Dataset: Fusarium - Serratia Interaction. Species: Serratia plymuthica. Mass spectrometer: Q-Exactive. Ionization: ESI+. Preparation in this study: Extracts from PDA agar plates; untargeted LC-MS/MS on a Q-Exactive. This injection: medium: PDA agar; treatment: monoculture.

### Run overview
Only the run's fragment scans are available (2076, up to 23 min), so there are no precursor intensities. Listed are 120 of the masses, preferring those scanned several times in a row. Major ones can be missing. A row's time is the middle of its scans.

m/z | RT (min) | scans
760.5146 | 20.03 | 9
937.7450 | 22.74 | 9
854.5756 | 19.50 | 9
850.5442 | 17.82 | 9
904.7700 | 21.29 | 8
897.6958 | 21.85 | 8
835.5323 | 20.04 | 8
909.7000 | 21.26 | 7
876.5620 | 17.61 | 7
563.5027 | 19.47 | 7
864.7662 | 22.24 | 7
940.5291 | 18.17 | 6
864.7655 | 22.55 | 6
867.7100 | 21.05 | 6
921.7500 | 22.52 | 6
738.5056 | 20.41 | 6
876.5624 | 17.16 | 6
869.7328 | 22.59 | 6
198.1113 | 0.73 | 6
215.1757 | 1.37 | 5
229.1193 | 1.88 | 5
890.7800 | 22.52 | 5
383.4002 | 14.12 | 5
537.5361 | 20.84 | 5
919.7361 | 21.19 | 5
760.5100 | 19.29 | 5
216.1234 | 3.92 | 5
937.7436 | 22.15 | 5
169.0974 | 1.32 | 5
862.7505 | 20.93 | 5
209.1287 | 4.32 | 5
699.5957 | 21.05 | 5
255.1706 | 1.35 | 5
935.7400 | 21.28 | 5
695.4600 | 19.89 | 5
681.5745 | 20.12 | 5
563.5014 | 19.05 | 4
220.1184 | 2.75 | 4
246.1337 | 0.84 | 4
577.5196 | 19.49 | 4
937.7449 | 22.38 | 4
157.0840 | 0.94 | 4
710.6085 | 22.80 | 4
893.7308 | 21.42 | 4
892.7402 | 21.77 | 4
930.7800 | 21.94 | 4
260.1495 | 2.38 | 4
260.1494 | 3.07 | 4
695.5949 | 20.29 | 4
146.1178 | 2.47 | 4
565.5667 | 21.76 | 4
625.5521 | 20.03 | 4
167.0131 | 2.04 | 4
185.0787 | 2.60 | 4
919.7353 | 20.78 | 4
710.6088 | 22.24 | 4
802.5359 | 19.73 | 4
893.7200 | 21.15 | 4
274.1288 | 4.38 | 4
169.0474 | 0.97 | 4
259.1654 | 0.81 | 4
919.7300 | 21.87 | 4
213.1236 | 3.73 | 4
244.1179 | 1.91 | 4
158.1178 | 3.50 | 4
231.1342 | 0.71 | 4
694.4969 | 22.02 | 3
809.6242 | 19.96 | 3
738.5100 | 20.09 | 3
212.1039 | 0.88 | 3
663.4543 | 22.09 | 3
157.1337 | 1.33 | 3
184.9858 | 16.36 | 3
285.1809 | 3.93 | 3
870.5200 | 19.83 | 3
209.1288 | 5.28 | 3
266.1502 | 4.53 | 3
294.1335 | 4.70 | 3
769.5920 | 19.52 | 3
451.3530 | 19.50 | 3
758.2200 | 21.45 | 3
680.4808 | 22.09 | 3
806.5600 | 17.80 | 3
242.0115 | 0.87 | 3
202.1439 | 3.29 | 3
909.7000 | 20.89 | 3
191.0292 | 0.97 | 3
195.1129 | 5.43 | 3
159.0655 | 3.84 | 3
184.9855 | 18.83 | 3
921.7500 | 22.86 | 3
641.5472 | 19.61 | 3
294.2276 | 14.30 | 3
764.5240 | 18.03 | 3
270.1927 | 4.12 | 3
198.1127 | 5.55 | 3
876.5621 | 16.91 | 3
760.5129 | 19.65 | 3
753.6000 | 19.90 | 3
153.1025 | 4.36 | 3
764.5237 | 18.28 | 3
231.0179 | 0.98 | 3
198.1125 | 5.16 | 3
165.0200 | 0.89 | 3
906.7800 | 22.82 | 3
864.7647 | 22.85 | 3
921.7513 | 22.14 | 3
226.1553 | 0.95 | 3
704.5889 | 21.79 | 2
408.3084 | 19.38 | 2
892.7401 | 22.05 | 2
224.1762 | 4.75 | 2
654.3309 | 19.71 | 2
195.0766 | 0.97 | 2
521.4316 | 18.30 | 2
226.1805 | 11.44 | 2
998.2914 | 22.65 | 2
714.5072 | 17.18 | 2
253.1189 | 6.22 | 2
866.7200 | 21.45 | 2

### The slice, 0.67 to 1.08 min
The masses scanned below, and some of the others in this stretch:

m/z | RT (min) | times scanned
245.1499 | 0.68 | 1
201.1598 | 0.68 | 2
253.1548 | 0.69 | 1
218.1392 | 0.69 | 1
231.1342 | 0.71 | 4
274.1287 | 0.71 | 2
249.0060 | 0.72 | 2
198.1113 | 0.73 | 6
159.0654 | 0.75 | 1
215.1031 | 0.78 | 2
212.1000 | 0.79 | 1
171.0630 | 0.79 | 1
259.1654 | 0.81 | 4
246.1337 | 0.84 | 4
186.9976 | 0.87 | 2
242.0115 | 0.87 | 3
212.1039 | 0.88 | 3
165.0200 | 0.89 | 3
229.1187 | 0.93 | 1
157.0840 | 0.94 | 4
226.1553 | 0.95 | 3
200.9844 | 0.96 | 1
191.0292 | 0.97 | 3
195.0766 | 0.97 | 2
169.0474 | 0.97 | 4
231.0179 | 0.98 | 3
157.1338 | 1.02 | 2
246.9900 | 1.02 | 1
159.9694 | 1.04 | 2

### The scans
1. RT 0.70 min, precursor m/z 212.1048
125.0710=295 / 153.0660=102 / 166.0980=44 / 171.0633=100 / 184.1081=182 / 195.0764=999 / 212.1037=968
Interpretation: Ion formula probably C9H14N3O3+.
Assigned peaks: 125.0710: C6H9N2O+ (loss of C3H5NO2); 153.0660: C7H9N2O2+ (loss of C2H5NO); 166.0980: C8H12N3O+ (loss of CH2O2); 184.1081: C8H14N3O2+ (loss of CO); 195.0764: C9H11N2O3+ (loss of NH3); 212.1037: C9H14N3O3+ (precursor)

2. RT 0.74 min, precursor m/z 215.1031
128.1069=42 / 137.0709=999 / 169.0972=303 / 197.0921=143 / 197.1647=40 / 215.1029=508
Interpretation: Likely formula C9H14N2O4 ([M+H]+, ion C9H15N2O4+).
Assigned peaks: 128.1069: C7H14NO+ (loss of C2HNO3); 137.0709: C7H9N2O+ (loss of C2H6O3); 169.0972: C8H13N2O2+ (loss of CH2O2); 197.0921: C9H13N2O3+ (loss of H2O); 215.1029: C9H15N2O4+ (precursor)

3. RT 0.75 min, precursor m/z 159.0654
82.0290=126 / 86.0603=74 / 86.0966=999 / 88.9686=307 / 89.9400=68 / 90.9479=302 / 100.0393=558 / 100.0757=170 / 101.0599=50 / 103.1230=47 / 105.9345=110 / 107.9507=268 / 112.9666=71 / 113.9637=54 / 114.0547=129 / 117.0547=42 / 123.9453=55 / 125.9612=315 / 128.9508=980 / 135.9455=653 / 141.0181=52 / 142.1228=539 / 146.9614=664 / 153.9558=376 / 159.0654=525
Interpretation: Likely inorganic or metal-containing ion.

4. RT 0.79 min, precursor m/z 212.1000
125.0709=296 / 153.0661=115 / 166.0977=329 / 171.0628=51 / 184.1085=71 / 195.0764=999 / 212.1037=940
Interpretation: Formula: undetermined. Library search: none.

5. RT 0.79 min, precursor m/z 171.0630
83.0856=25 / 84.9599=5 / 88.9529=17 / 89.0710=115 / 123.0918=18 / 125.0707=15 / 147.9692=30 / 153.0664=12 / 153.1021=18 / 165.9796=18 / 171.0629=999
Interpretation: Composition C6H12NaO4+; not identified further. Another ion of the same compound would help confirm this.

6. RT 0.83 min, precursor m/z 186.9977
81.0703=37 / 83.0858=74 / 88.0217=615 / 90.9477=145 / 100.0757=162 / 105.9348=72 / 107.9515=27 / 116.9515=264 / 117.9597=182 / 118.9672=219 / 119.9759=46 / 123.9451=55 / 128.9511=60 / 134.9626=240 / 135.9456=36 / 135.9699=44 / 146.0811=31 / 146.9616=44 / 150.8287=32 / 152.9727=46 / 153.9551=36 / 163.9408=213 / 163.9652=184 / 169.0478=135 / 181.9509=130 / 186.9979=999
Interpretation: Likely inorganic or metal-containing ion.

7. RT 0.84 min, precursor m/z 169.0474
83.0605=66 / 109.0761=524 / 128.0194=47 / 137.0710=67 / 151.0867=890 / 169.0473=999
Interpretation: Ion formula probably C6H10NaO4+.

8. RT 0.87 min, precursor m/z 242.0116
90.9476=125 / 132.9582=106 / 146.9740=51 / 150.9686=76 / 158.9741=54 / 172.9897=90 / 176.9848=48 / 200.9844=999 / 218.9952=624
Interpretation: Likely inorganic or metal-containing ion.

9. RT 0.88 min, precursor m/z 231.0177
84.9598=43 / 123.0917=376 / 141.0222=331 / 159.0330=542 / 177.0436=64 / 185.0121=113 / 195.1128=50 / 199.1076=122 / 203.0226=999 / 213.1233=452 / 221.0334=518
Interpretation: Probably not a sample metabolite as such: calcium adduct ion, CaC7H11O6+.

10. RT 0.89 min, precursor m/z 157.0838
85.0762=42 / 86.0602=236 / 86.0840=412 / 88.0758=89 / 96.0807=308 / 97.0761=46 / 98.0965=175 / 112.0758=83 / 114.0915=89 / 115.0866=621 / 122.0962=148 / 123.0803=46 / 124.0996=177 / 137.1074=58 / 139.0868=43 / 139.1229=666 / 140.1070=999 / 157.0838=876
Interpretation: Low-mass fragments fit 115.0866 C5H11N2O+, 112.0758 C6H10NO+, 88.0758 C4H10NO+, 86.0602 C4H8NO+. Formula: undetermined. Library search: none.

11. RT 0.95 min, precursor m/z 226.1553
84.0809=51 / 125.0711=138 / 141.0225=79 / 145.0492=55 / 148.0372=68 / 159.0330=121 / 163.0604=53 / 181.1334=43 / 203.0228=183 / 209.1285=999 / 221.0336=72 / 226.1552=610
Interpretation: Ion formula probably C11H20N3O2+. This scan alone may not settle the call.
Possible structures for C11H19N3O2 [M+H]+ (probability): NCCCCC1NC(=O)C2CCCN2C1=O 0.17; other 0.83
Assigned peaks: 84.0809: C5H10N+; 125.0711: C6H9N2O+; 181.1334: C10H17N2O+ (loss of CH3NO); 209.1285: C11H17N2O2+ (loss of NH3); 226.1552: C11H20N3O2+ (precursor)

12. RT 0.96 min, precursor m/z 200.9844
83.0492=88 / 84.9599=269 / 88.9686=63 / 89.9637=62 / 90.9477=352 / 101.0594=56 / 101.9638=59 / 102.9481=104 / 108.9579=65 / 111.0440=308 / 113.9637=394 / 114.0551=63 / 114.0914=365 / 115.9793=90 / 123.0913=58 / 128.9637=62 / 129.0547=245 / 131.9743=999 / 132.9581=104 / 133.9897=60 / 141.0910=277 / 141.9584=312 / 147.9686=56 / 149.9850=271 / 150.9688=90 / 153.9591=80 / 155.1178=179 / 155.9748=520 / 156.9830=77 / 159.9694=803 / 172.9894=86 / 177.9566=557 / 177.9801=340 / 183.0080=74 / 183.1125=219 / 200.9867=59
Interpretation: Likely inorganic or metal-containing ion.

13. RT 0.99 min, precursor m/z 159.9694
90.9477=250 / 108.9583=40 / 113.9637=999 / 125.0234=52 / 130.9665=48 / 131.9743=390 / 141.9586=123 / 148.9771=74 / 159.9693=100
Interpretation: Likely inorganic or metal-containing ion.

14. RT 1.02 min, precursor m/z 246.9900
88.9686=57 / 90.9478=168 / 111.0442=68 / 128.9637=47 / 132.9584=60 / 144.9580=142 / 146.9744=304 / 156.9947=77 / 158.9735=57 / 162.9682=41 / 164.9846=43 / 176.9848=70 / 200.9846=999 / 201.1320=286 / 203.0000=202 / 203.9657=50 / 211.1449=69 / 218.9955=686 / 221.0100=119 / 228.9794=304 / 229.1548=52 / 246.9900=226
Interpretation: Probably not a sample metabolite as such: iron adduct ion, FeC7H11O6+.

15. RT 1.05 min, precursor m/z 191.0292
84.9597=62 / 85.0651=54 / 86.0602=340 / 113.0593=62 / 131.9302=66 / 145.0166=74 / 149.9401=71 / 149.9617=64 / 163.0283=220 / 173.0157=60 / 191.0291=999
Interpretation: Formula: undetermined. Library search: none.

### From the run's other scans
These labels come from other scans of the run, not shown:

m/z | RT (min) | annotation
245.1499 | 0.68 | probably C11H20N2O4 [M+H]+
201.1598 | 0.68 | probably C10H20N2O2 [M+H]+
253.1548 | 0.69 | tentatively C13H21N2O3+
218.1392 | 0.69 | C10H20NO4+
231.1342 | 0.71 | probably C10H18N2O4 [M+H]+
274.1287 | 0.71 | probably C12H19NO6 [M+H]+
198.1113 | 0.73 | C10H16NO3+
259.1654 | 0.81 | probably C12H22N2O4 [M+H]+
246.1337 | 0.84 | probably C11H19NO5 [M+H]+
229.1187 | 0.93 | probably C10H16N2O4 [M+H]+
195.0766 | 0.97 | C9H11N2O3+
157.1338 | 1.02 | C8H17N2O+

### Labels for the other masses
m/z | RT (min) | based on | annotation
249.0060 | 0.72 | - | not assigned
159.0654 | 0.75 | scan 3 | probably an inorganic or metal-containing ion
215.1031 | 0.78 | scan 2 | probably C9H14N2O4 [M+H]+
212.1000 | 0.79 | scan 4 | not assigned
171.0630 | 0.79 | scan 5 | probably C6H12NaO4+
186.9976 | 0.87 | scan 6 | probably an inorganic or metal-containing ion
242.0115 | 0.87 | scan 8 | probably an inorganic or metal-containing ion
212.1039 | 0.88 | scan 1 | tentatively C9H14N3O3+
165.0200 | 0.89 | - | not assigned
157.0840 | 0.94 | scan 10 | not assigned
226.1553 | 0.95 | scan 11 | tentatively C11H20N3O2+
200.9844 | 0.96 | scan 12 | probably an inorganic or metal-containing ion
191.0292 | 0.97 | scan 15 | not assigned
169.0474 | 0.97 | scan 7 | tentatively C6H10NaO4+
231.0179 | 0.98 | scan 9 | probably a calcium adduct ion
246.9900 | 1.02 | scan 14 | probably an iron adduct ion
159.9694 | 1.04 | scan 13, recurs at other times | probably an inorganic or metal-containing ion (perhaps background, or a peak's tail)